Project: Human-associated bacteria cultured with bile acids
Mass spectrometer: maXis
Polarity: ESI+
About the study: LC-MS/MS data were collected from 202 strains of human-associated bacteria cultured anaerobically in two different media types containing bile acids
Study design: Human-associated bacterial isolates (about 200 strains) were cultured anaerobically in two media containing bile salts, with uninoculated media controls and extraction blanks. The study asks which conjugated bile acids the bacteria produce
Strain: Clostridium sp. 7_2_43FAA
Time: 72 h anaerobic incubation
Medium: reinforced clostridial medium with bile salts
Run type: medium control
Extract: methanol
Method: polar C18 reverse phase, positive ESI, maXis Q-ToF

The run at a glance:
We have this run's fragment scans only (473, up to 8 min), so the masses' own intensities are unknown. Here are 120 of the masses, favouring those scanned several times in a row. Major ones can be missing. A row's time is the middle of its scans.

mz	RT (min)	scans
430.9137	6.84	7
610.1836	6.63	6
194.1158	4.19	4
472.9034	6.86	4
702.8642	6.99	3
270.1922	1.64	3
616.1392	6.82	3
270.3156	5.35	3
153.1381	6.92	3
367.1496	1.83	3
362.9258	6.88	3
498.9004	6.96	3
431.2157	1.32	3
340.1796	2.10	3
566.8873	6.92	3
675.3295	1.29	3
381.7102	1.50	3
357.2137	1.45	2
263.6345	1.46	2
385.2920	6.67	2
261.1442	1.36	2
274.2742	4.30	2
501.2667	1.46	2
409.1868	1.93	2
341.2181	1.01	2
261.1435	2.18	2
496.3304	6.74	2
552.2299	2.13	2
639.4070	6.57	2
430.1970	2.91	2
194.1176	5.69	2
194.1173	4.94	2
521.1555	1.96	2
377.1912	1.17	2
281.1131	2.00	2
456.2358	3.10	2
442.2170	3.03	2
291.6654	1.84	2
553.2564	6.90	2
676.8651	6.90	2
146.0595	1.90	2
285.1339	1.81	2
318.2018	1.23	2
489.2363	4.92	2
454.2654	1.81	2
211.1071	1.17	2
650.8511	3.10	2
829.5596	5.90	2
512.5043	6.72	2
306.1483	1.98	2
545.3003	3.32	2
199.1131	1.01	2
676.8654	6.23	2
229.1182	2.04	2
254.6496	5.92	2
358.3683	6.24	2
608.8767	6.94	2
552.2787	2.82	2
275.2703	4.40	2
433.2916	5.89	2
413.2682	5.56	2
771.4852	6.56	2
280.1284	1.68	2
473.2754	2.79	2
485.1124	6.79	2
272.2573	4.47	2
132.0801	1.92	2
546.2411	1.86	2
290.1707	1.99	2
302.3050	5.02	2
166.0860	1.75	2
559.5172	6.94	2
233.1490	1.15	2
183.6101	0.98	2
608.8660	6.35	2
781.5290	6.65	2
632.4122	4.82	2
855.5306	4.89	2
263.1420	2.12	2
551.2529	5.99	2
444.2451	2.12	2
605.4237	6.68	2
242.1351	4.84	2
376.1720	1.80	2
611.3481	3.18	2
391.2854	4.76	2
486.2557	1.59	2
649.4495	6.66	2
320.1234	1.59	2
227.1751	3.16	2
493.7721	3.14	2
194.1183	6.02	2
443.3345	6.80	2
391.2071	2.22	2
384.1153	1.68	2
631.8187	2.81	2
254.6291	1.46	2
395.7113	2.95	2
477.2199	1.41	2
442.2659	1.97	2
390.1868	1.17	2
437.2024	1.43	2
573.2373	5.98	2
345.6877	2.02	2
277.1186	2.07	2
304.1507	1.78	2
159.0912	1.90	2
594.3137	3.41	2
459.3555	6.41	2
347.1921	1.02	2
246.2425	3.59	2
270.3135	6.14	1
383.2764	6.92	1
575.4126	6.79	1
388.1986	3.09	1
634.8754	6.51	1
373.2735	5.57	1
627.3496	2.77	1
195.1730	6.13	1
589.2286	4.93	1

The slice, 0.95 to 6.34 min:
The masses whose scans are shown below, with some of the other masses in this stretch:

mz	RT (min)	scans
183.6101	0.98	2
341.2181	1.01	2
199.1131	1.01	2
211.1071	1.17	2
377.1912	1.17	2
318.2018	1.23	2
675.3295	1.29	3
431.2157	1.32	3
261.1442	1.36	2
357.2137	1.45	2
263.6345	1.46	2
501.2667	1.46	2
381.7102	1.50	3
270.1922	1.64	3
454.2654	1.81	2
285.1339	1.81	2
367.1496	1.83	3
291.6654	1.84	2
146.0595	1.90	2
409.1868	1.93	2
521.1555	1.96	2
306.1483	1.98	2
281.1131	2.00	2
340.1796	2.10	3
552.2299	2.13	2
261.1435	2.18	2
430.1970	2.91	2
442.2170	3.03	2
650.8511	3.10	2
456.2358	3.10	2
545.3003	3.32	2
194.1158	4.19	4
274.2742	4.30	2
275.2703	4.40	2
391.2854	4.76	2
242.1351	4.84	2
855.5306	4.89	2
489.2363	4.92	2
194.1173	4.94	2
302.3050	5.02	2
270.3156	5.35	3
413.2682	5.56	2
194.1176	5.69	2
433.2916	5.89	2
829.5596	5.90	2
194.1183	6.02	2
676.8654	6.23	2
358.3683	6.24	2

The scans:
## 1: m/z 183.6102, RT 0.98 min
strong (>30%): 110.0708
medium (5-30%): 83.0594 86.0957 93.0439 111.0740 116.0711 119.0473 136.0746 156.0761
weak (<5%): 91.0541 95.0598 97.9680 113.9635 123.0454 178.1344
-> Unknown.

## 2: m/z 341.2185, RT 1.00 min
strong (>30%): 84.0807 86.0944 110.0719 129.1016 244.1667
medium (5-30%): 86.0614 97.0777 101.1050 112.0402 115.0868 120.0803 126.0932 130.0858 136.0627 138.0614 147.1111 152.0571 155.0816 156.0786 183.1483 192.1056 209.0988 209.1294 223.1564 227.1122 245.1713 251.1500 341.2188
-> Best ion formula, uncertain: C16H29N4O4+.
Assigned peaks:
84.0807 C5H10N+
110.0719 C5H8N3+
112.0402 C5H6NO2+
115.0868 C5H11N2O+
120.0803 C8H10N+
129.1016 C6H13N2O+
130.0858 C6H12NO2+
136.0627 C7H8N2O+•
152.0571 C7H8N2O2+•
155.0816 C7H11N2O2+
183.1483 C10H19N2O+
209.1294 C11H17N2O2+
251.1500 C12H19N4O2+ (loss of C4H10O2)
341.2188 C16H29N4O4+ precursor
Possible structures for C16H29N4O4 [M]+ (probability):
1,3-bis(5-amino-5-carboxypentyl)-4-methyl-1H-imidazol-3-ium, Cc1c[n+](CCCCC(N)C(=O)O)cn1CCCCC(N)C(=O)O (14%)
not listed (86%)

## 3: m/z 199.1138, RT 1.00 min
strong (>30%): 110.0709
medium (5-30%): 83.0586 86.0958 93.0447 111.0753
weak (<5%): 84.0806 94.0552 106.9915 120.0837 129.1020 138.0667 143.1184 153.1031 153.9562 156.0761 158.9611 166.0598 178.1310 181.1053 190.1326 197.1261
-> Unknown.

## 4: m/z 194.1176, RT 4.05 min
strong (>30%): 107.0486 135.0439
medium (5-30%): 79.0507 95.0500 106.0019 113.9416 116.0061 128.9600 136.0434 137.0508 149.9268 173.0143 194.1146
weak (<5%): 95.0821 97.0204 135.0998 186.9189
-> Composition C11H16NO2+; not identified further. A better scan would help confirm this.
Assigned peaks:
95.0500 C6H7O+ (loss of C5H9NO)
107.0486 C7H7O+ (loss of C4H9NO)
135.0439 C8H7O2+ (loss of C3H9N)
Possible structures (probability):
(4-carboxyphenyl)methyl-trimethylazanium, C[N+](C)(C)Cc1ccc(C(=O)O)cc1 as [M]+ (13%)
2-phenyl-2-(trimethylazaniumyl)acetate, C[N+](C)(C)C(C(=O)[O-])c1ccccc1 as [M+H]+ (3%)
C[N+](C)(C)CC(=O)c1ccc(O)cc1 as [M]+ (in silico) (3%)
not listed (81%)

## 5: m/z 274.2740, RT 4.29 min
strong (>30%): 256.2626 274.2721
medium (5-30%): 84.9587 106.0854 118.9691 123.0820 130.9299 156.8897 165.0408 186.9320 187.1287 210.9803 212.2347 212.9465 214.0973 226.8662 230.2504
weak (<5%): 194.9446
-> Best ion formula, uncertain: C16H36NO2+.

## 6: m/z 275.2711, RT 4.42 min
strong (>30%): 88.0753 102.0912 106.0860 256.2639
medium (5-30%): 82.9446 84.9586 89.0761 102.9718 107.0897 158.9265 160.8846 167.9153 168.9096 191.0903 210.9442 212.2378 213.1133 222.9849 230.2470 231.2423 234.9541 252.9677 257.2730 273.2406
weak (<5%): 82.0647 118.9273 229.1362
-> Best ion formula, uncertain: C15H35N2O2+. A better scan would help confirm this.
Assigned peaks:
82.0647 C5H8N+
88.0753 C4H10NO+
102.0912 C5H12NO+
106.0860 C4H12NO2+
212.2378 C14H30N+ (loss of CH5NO2)
230.2470 C14H32NO+ (loss of CH3NO)
231.2423 C13H31N2O+ (loss of C2H4O)

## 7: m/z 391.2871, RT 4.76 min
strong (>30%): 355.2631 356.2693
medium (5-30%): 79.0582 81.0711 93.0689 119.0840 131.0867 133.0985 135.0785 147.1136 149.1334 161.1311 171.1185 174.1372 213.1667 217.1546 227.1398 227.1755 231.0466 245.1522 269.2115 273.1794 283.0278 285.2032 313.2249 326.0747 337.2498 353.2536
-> Composition C24H39O4+; not identified further. Class: Steroids and steroid derivatives. A better scan would help confirm this.
Assigned peaks:
93.0689 C7H9+
149.1334 C11H17+
245.1522 C16H21O2+
269.2115 C16H29O3+
355.2631 C24H35O2+ (loss of 2 H2O)

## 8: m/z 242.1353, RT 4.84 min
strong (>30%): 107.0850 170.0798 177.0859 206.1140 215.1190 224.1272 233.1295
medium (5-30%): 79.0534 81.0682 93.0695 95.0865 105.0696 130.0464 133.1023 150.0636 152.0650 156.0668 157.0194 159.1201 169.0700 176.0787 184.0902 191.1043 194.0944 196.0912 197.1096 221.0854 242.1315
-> Losses from the precursor: 2 H2O to 206.1140.

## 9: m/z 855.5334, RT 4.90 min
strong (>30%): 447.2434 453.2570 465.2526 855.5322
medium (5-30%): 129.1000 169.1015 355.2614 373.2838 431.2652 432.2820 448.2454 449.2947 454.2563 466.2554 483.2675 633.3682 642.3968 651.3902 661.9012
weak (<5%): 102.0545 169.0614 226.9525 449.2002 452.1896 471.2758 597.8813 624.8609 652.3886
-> Best ion formula, uncertain: C48H80KO10+. Another ion of the same compound would help confirm this.
Assigned peaks:
169.1015 C13H13+
431.2652 C22H39O8+
432.2820 C33H36+•
447.2434 C31H36K+
454.2563 C24H38O8+•
465.2526 C31H38KO+
471.2758 C28H39O6+
651.3902 C34H60KO9+
855.5322 C48H80KO10+ precursor

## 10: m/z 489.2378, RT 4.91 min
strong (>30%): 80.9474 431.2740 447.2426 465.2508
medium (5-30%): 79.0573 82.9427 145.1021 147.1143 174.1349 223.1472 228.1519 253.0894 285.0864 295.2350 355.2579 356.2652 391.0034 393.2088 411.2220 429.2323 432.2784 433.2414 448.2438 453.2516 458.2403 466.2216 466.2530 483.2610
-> By mass alone: 145.1021 C11H13+.

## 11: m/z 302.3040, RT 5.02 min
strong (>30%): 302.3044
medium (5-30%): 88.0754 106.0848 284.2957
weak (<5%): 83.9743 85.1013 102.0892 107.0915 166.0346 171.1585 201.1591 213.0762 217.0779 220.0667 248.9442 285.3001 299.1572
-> Composition C18H40NO2+; not identified further. A better scan would help confirm this.

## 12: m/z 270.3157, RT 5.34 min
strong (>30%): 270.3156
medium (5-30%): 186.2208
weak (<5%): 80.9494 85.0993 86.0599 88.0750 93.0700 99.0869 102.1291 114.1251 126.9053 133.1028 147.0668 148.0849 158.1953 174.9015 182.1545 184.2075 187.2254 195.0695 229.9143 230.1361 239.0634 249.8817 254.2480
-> Composition C18H40N+; not identified further. Class: Organonitrogen compounds. A better scan would help confirm this.
Assigned peaks:
186.2208 C12H28N+ (loss of C6H12)
270.3156 C18H40N+ precursor

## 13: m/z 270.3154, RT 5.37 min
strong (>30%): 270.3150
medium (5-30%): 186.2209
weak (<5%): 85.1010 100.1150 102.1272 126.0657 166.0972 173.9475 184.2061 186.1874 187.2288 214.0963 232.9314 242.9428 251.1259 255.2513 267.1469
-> Composition C18H40N+; not identified further. A better scan would help confirm this.
Assigned peaks:
85.1010 C6H13+
102.1272 C6H16N+
184.2061 C12H26N+ (loss of C6H14)
186.2209 C12H28N+ (loss of C6H12)
270.3150 C18H40N+ precursor

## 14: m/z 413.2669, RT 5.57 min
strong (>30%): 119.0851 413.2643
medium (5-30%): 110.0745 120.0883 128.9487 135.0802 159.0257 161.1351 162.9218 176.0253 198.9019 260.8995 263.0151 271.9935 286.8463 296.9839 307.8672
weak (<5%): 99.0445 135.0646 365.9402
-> [M+Na]+ of C24H38O4; a weak lead is 7alpha-hydroxy-3-oxo-5beta-cholan-24-oate, CC(CCC(=O)O)C1CCC2C3C(O)CC4CC(=O)CCC4(C)C3CCC12C or something close to it. A better scan would help confirm this.
Assigned peaks:
119.0851 C9H11+
135.0646 C5H11O4+
135.0802 C9H11O+
413.2643 C24H38NaO4+ precursor
Possible structures for C24H38O4 [M+Na]+ (probability):
7alpha-hydroxy-3-oxo-5beta-cholan-24-oate, CC(CCC(=O)O)C1CCC2C3C(O)CC4CC(=O)CCC4(C)C3CCC12C (19%)
CC(CCC(=O)O)C1CCC2C3CC(=O)C4CC(O)CCC4(C)C3CCC12C (12%)
Apocholic acid, CC(CCC(=O)O)C1CCC2=C3CCC4CC(O)CCC4(C)C3CC(O)C21C (10%)
3beta-Hydroxy-11-oxo-5beta-cholan-24-oic Acid, CC(CCC(=O)O)C1CCC2C3CCC4CC(O)CCC4(C)C3C(=O)CC12C (5%)
not listed (54%)

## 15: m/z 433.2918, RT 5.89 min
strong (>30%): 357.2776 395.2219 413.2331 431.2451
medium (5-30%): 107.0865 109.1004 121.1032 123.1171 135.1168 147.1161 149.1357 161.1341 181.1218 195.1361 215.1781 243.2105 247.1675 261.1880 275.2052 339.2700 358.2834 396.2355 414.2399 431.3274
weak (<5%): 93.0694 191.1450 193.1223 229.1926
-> Composition C24H42NaO5+; not identified further. Another ion of the same compound would help confirm this. Much of the strong signal is not assigned to this ion.

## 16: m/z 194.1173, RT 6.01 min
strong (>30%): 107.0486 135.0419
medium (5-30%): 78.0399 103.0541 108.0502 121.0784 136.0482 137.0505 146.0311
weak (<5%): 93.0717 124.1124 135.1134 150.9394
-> Composition C11H16NO2+; not identified further. A better scan would help confirm this. Much of the strong signal is not assigned to this ion.

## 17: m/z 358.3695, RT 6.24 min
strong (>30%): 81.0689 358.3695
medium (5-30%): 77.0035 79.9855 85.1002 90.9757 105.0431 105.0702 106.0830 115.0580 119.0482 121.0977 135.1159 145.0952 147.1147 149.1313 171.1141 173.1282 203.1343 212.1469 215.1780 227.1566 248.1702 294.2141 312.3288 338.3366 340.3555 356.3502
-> Best ion formula, uncertain: C22H48NO2+. A better scan would help confirm this.

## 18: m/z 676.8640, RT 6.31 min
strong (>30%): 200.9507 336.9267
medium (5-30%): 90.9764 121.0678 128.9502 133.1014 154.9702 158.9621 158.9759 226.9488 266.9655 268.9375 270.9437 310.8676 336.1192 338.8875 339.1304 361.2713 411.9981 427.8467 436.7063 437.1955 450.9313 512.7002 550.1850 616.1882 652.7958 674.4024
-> Reads as inorganic or metal-containing ion.

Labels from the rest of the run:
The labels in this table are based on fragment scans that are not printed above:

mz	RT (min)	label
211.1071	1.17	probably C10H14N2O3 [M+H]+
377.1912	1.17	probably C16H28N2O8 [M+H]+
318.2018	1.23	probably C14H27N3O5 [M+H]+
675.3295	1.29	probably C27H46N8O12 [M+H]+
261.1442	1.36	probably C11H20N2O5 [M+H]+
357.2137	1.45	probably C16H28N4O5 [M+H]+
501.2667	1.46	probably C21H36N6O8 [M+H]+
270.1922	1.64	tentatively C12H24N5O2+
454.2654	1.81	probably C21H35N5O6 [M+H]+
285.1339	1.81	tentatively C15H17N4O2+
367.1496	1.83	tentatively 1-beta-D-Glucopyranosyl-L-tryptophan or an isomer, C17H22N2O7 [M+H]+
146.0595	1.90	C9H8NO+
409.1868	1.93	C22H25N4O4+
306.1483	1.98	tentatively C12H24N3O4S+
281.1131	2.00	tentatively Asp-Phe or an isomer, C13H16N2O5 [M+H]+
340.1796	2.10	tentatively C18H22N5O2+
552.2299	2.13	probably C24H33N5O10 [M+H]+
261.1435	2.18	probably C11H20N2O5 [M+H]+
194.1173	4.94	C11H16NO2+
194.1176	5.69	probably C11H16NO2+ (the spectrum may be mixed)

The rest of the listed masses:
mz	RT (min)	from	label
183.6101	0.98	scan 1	unknown
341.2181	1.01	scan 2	tentatively C16H29N4O4+
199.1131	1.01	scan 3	unknown
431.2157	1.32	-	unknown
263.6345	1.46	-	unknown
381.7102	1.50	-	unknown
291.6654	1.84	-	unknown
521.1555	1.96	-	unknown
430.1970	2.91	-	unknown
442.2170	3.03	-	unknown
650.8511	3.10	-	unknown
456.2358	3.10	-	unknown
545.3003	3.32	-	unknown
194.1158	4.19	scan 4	probably C11H16NO2+
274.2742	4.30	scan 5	tentatively C16H36NO2+
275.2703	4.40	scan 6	tentatively C15H35N2O2+
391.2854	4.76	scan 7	probably C24H39O4+
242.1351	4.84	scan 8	unknown
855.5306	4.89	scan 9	tentatively C48H80KO10+
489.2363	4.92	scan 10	unknown
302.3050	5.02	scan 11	probably C18H40NO2+
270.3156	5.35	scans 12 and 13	probably C18H40N+
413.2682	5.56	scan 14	tentatively 7alpha-hydroxy-3-oxo-5beta-cholan-24-oate or an isomer, C24H38O4 [M+Na]+
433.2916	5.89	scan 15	probably C24H42NaO5+ (the spectrum may be mixed)
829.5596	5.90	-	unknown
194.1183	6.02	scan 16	probably C11H16NO2+ (the spectrum may be mixed)
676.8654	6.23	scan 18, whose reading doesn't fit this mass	unknown
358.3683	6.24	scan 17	tentatively C22H48NO2+